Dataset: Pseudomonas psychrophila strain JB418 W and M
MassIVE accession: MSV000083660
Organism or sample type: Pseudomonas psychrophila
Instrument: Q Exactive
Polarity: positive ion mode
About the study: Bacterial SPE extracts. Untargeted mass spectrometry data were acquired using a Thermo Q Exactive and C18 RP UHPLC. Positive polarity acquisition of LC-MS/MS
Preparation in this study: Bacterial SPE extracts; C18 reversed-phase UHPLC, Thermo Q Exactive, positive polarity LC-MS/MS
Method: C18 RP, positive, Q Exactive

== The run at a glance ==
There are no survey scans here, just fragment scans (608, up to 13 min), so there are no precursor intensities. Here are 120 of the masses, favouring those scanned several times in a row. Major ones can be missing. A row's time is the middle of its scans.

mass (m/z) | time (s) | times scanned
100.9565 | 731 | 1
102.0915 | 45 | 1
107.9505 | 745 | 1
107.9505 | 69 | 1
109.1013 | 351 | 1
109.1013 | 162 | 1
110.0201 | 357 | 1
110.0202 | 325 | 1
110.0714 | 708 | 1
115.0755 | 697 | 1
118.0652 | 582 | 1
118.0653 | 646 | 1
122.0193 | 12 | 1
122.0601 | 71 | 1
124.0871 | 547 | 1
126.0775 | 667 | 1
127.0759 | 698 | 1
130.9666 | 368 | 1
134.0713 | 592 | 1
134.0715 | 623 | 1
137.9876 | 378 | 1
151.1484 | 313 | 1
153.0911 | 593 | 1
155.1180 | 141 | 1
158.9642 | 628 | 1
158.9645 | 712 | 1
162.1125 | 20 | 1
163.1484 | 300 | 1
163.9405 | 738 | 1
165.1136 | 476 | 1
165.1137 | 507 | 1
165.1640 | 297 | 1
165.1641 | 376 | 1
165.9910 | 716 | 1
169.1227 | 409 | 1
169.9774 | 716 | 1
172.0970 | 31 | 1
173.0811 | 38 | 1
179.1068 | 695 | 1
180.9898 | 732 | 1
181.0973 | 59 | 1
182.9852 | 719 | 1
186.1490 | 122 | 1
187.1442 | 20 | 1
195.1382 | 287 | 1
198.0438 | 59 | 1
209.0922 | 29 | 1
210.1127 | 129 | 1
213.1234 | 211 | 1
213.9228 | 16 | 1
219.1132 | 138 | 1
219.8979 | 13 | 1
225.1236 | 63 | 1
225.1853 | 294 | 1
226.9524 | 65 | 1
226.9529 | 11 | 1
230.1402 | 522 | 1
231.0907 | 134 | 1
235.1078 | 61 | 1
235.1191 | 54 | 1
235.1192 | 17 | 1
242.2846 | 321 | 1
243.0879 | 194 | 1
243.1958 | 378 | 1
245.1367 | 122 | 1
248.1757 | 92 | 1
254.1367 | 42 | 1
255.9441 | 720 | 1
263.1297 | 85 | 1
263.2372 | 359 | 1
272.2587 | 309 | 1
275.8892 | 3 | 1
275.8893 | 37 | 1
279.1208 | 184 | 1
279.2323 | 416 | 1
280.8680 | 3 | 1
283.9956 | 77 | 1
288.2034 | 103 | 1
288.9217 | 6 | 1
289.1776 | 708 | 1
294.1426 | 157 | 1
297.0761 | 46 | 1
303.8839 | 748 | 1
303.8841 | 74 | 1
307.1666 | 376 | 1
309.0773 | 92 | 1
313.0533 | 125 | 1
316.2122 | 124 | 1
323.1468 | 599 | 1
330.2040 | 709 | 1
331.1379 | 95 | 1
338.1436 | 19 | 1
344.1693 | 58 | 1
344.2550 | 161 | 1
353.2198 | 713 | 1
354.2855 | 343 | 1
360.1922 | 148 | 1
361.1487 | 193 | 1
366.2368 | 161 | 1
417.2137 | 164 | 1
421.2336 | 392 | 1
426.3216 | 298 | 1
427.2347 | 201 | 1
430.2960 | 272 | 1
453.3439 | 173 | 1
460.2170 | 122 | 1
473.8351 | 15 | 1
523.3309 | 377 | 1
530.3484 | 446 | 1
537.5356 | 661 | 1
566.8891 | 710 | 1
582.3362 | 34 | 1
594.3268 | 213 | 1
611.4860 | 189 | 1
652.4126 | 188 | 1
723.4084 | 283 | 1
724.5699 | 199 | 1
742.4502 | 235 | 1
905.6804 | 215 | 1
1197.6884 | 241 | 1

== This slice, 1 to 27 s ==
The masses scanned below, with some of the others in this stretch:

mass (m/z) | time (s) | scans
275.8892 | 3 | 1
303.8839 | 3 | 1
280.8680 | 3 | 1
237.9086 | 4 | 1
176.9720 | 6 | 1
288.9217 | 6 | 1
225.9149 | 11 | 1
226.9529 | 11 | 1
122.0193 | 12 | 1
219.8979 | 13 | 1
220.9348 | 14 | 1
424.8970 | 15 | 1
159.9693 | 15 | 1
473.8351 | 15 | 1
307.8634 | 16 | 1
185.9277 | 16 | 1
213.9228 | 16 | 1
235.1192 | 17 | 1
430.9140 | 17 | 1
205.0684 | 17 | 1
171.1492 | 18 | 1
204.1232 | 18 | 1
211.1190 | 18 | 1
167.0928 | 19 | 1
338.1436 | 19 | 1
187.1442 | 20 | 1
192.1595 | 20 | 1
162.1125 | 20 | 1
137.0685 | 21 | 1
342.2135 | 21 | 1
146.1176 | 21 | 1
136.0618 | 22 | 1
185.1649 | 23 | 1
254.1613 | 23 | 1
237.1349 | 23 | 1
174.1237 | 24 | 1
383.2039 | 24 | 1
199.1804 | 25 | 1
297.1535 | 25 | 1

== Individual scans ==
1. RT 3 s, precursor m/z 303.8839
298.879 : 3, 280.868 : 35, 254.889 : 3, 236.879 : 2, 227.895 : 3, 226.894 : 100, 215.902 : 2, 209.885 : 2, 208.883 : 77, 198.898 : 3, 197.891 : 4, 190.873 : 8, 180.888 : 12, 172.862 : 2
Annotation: Reads as inorganic or metal-containing ion. (p = 0.80)

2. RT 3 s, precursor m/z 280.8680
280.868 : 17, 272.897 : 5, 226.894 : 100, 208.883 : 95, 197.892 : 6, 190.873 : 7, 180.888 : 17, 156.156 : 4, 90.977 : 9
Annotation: Reads as inorganic or metal-containing ion. (p = 0.80)

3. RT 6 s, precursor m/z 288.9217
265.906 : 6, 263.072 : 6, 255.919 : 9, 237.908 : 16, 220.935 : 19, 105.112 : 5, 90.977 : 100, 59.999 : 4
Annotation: Reads as inorganic or metal-containing ion. (p = 0.80)

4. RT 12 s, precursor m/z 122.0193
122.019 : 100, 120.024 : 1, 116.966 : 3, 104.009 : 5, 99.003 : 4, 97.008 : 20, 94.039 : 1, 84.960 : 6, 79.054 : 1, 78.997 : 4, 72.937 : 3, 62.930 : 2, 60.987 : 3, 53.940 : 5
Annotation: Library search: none. No formula scored well. Losses from the precursor: H2O to 104.009.

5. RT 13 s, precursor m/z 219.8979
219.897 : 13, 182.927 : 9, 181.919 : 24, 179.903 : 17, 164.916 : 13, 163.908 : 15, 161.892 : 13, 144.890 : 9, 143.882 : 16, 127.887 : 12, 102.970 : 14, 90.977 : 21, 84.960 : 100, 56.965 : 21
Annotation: Reads as inorganic or metal-containing ion. (p = 0.80)

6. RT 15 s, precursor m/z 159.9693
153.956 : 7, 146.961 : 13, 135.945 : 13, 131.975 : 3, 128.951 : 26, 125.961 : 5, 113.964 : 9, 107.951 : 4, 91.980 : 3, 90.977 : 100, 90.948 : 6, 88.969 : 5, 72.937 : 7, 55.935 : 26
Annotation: Reads as inorganic or metal-containing ion. (p = 0.80)

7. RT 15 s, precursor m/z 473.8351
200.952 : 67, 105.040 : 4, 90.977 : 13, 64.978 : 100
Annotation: Reads as inorganic or metal-containing ion. (p = 0.65)

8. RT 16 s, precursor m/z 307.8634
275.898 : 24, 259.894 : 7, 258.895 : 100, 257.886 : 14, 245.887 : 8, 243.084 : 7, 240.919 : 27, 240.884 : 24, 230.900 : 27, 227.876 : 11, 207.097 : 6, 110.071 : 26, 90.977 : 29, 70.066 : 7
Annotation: Reads as inorganic or metal-containing ion. (p = 0.65)

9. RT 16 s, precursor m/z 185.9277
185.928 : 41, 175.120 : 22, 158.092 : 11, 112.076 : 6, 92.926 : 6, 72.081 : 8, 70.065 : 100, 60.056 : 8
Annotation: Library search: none. No formula scored well.

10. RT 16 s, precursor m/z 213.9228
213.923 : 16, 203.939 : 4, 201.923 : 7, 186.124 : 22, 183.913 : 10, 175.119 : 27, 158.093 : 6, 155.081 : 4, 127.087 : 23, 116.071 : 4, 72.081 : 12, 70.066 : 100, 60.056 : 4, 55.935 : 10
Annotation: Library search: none. No formula scored well.

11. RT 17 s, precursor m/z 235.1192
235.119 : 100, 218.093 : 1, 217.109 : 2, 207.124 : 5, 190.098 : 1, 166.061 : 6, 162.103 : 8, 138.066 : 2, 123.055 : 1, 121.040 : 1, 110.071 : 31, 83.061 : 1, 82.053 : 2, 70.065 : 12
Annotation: C11H14N4O2, seen as [M+H]+. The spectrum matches Cyclo(his-pro), O=C1NC(Cc2cnc[nH]2)C(=O)N2CCCC12 (MSI level 2). Compound class: Carboxylic acids and derivatives.
Assigned peaks: 70.065: C4H8N+; 110.071: C5H8N3+; 138.066: C6H8N3O+; 162.103: C9H12N3+; 166.061: C7H8N3O2+; 190.098: C10H12N3O+; 207.124: C10H15N4O+; 217.109: C11H13N4O+; 235.119: C11H15N4O2+ precursor

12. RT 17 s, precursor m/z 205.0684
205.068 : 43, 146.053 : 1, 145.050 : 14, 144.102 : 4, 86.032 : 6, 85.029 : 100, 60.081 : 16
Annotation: Mannitol, OCC(O)C(O)C(O)C(O)CO or a close isomer (C6H14O6, [M+Na]+). (p = 0.93). Likely class: Organooxygen compounds.
Assigned peaks: 85.029: C4H5O2+; 145.050: C6H9O4+; 205.068: C6H14NaO6+ precursor

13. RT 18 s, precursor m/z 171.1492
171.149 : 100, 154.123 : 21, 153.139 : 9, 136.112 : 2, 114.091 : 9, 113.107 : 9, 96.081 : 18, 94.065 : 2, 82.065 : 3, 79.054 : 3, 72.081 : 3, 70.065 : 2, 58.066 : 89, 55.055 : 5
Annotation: Likely formula C9H18N2O ([M+H]+, ion C9H19N2O+). (p = 0.98).
Possible structures for C9H18N2O [M+H]+ (probability): CC1(C)CC(=NO)CC(C)(C)N1 0.38; none of these 0.62
Assigned peaks: 55.055: C4H7+; 58.066: C3H8N+; 96.081: C6H10N+; 113.107: C6H13N2+; 114.091: C6H12NO+; 153.139: C9H17N2+; 154.123: C9H16NO+; 171.149: C9H19N2O+ precursor

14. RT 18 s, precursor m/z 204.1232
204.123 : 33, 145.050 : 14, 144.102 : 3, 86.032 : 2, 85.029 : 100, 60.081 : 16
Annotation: The ion is C9H18NO4+. (p = 1.00). Likely class: Carboxylic acids and derivatives.
Assigned peaks: 60.081: C3H10N+; 85.029: C4H5O2+; 145.050: C6H9O4+; 204.123: C9H18NO4+ precursor

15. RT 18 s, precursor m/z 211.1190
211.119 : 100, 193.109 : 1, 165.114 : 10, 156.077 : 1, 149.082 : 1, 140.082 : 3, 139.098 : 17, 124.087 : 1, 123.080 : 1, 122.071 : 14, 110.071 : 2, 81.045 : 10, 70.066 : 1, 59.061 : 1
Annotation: Likely formula C9H14N4O2 ([M+H]+, ion C9H15N4O2+). (p = 0.95). Likely class: Diazines.
Possible structures for C9H14N4O2 [M+H]+ (probability): Cc1ncc(CNC(=O)C(C)O)c(N)n1 (in silico) 0.19; none of these 0.81
Assigned peaks: 59.061: C2H7N2+; 70.066: C4H8N+; 81.045: C4H5N2+; 110.071: C5H8N3+; 122.071: C6H8N3+; 139.098: C6H11N4+; 140.082: C6H10N3O+; 149.082: C7H9N4+; 165.114: C8H13N4+; 193.109: C9H13N4O+; 211.119: C9H15N4O2+ precursor

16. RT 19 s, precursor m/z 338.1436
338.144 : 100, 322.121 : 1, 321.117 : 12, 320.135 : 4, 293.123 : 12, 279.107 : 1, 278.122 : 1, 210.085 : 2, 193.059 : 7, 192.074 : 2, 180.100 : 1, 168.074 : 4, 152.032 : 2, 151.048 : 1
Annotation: Likely N2-Acetyl-glutaminyl-glutamamide, CC(=O)NC(CCC(N)=O)C(=O)NC(CCC(N)=O)C(N)=O or a close isomer (C12H21N5O5, [M+Na]+). (p = 0.76). Likely class: Carboxylic acids and derivatives.
Assigned peaks: 151.048: C5H8N2NaO2+; 152.032: C5H7NNaO3+; 168.074: C5H11N3NaO2+; 180.100: C8H15NNaO2+; 192.074: C7H11N3NaO2+; 193.059: C7H10N2NaO3+; 210.085: C7H13N3NaO3+; 278.122: C10H17N5NaO3+; 279.107: C10H16N4NaO4+; 293.123: C11H18N4NaO4+; 321.117: C12H18N4NaO5+; 338.144: C12H21N5NaO5+ precursor

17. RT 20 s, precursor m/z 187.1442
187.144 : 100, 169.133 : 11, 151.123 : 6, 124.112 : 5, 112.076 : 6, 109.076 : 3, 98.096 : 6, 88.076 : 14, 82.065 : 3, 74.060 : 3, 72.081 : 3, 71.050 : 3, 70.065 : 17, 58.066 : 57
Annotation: The ion is C9H19N2O2+. (p = 0.99).
Assigned peaks: 58.066: C3H8N+; 70.065: C4H8N+; 71.050: C4H7O+; 72.081: C4H10N+; 74.060: C3H8NO+; 82.065: C5H8N+; 88.076: C4H10NO+; 98.096: C6H12N+; 109.076: C6H9N2+; 112.076: C6H10NO+; 124.112: C8H14N+; 151.123: C9H15N2+; 169.133: C9H17N2O+; 187.144: C9H19N2O2+ precursor

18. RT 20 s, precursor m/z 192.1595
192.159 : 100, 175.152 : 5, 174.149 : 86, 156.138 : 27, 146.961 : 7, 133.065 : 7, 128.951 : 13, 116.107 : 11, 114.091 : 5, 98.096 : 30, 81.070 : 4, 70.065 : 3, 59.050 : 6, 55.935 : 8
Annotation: Formula C9H21NO3, ion [M+H]+. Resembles Triisopropanolamine (CC(O)CN(CC(C)O)CC(C)O) but not peak for peak; possibly an isomer.
Assigned peaks: 59.050: C3H7O+; 81.070: C6H9+; 98.096: C6H12N+; 114.091: C6H12NO+; 116.107: C6H14NO+; 156.138: C9H18NO+; 174.149: C9H20NO2+; 192.159: C9H22NO3+ precursor

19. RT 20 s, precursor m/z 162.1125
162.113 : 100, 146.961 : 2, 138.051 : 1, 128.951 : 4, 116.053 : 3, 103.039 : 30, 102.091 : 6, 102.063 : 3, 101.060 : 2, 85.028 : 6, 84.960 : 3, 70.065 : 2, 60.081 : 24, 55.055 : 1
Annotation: The ion is C7H16NO3+. (p = 1.00).
Assigned peaks: 55.055: C4H7+; 60.081: C3H10N+; 70.065: C4H8N+; 85.028: C4H5O2+; 101.060: C5H9O2+; 102.091: C5H12NO+; 103.039: C4H7O3+; 162.113: C7H16NO3+ precursor

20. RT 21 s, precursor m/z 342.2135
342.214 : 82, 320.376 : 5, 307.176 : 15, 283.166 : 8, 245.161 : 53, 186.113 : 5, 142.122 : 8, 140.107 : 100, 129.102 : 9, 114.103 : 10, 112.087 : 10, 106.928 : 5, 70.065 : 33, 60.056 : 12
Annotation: Likely formula C15H27N5O4 ([M+H]+, ion C15H28N5O4+). (p = 0.98). Likely class: Carboxylic acids and derivatives.
Assigned peaks: 70.065: C4H8N+; 112.087: C5H10N3+; 114.103: C5H12N3+; 129.102: C6H13N2O+; 140.107: C8H14NO+; 142.122: C8H16NO+; 186.113: C9H16NO3+; 245.161: C10H21N4O3+; 283.166: C14H23N2O4+; 307.176: C15H23N4O3+; 342.214: C15H28N5O4+ precursor

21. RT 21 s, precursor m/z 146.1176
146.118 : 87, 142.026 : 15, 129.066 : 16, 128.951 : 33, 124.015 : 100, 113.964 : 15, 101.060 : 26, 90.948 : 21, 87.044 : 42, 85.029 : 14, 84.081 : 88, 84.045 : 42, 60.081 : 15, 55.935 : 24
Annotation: Tentative composition C7H16NO2+.

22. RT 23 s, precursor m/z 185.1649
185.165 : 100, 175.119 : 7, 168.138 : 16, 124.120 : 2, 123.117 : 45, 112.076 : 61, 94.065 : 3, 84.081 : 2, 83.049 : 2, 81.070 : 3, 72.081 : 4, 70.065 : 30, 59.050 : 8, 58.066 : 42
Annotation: The ion is C10H21N2O+. (p = 1.00).
Assigned peaks: 58.066: C3H8N+; 59.050: C3H7O+; 70.065: C4H8N+; 72.081: C4H10N+; 81.070: C6H9+; 94.065: C6H8N+; 112.076: C6H10NO+; 123.117: C9H15+; 168.138: C10H18NO+; 185.165: C10H21N2O+ precursor

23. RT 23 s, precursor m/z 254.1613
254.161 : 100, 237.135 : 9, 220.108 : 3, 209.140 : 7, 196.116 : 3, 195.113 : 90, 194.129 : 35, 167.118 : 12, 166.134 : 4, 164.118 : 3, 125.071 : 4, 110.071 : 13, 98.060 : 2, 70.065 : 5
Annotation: Tentatively Verpacamide A, NC(N)=NCCCC1NC(=O)C2CCCN2C1=O or a related isomer (C11H19N5O2, [M+H]+). (p = 0.59). Likely class: Carboxylic acids and derivatives.
Assigned peaks: 70.065: C4H8N+; 110.071: C5H8N3+; 125.071: C6H9N2O+; 166.134: C9H16N3+; 167.118: C9H15N2O+; 194.129: C10H16N3O+; 195.113: C10H15N2O2+; 209.140: C10H17N4O+; 237.135: C11H17N4O2+; 254.161: C11H20N5O2+ precursor

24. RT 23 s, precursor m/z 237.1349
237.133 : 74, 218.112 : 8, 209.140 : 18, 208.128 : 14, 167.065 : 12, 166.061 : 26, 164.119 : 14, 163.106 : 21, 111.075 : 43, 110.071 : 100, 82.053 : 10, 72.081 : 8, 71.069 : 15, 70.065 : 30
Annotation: Appears at about the same time as scan 23, and together they fit one molecule, C11H19N5O2, as [M+H]+ there and [M+H-NH3]+ here. That would make the ion C11H17N4O2+.
Assigned peaks: 70.065: C4H8N+; 72.081: C4H10N+; 110.071: C5H8N3+; 164.119: C9H14N3+; 166.061: C7H8N3O2+; 209.140: C10H17N4O+; 237.133: C11H17N4O2+ precursor

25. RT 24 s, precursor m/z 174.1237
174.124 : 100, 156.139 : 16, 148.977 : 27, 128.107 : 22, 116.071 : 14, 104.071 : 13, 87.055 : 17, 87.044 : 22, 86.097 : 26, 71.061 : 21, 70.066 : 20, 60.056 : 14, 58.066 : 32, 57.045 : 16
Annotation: Likely formula C7H15N3O2 ([M+H]+, ion C7H16N3O2+). A better scan would help confirm this. (p = 0.76).
Assigned peaks: 57.045: C2H5N2+; 58.066: C3H8N+; 70.066: C4H8N+; 71.061: C3H7N2+; 86.097: C5H12N+; 87.044: C4H7O2+; 87.055: C3H7N2O+; 104.071: C4H10NO2+; 116.071: C5H10NO2+; 174.124: C7H16N3O2+ precursor

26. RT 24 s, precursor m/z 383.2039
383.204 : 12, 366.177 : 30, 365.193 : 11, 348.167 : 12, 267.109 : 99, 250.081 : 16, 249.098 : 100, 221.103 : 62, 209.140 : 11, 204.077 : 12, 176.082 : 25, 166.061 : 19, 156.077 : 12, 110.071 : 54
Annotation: Likely formula C16H26N6O5 ([M+H]+, ion C16H27N6O5+). (p = 0.99). Likely class: Polypeptides.
Possible structures for C16H26N6O5 [M+H]+ (probability): CC(C)C(NC(=O)C(Cc1cnc[nH]1)NC(=O)C(N)CCC(=O)O)C(N)=O (in silico) 0.22; none of these 0.78
Assigned peaks: 110.071: C5H8N3+; 156.077: C6H10N3O2+; 166.061: C7H8N3O2+; 176.082: C9H10N3O+; 204.077: C10H10N3O2+; 209.140: C10H17N4O+; 221.103: C10H13N4O2+; 249.098: C11H13N4O3+; 250.081: C9H10N6O3+•; 267.109: C11H15N4O4+; 348.167: C16H22N5O4+; 365.193: C16H25N6O4+; 366.177: C16H24N5O5+; 383.204: C16H27N6O5+ precursor

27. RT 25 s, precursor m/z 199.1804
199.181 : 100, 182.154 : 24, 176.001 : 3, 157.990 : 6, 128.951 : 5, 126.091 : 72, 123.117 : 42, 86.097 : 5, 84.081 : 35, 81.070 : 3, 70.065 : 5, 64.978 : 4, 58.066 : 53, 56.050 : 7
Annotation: [M+H]+ of C11H22N2O, probably N-(2,2,6,6-tetramethylpiperidin-4-yl)acetamide, CC(=O)NC1CC(C)(C)NC(C)(C)C1. (p = 0.74). Likely class: Piperidines.
Possible structures for C11H22N2O [M+H]+ (probability): N-(2,2,6,6-tetramethylpiperidin-4-yl)acetamide, CC(=O)NC1CC(C)(C)NC(C)(C)C1 0.74; none of these 0.26
Assigned peaks: 56.050: C3H6N+; 58.066: C3H8N+; 70.065: C4H8N+; 81.070: C6H9+; 84.081: C5H10N+ tetrahydropyridinium (piperidine type); 86.097: C5H12N+; 123.117: C9H15+; 126.091: C7H12NO+; 182.154: C11H20NO+; 199.181: C11H23N2O+ precursor

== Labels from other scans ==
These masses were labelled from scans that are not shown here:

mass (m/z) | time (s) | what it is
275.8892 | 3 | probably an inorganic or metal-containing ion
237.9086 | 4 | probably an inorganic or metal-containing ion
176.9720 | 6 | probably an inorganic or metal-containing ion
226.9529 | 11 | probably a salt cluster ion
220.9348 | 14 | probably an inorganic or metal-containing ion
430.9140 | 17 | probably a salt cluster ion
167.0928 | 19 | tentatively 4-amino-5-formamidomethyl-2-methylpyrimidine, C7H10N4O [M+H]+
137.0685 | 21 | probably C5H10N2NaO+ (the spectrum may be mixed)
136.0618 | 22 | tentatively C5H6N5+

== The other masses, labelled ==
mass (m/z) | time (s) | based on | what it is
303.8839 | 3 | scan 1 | probably an inorganic or metal-containing ion
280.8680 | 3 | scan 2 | probably an inorganic or metal-containing ion
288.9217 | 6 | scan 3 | probably an inorganic or metal-containing ion
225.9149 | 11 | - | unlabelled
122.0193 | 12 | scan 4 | unlabelled
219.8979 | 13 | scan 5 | probably an inorganic or metal-containing ion
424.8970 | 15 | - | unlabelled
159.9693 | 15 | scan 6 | probably an inorganic or metal-containing ion
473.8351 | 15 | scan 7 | probably an inorganic or metal-containing ion
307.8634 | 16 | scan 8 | probably an inorganic or metal-containing ion
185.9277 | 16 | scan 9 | unlabelled
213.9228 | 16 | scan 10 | unlabelled
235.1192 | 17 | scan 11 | putatively Cyclo(his-pro), C11H14N4O2 [M+H]+
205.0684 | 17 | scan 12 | Mannitol or an isomer, C6H14O6 [M+Na]+
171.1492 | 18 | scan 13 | probably C9H18N2O [M+H]+
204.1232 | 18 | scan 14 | C9H18NO4+
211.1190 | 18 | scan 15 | probably C9H14N4O2 [M+H]+
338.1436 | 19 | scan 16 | likely N2-Acetyl-glutaminyl-glutamamide or an isomer, C12H21N5O5 [M+Na]+
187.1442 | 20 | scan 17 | C9H19N2O2+
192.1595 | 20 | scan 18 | tentatively Triisopropanolamine or an isomer, C9H21NO3 [M+H]+, usually a lab contaminant
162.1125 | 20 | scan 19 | C7H16NO3+
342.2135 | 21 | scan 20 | probably C15H27N5O4 [M+H]+
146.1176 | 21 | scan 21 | tentatively C7H16NO2+
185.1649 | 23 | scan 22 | C10H21N2O+
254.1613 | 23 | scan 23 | tentatively Verpacamide A or an isomer, C11H19N5O2 [M+H]+
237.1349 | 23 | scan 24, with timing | probably [M+H-NH3]+ of the molecule that gives 254.1613 (tentatively Verpacamide A or an isomer)
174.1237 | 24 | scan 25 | probably C7H15N3O2 [M+H]+
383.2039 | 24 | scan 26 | probably C16H26N6O5 [M+H]+
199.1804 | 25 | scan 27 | likely N-(2,2,6,6-tetramethylpiperidin-4-yl)acetamide, C11H22N2O [M+H]+, usually a lab contaminant
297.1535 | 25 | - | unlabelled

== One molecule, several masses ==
- At 23 s, 2 masses probably come from one molecule, tentatively Verpacamide A or an isomer (C11H19N5O2): 254.1613 [M+H]+ and 237.1349 [M+H-NH3]+.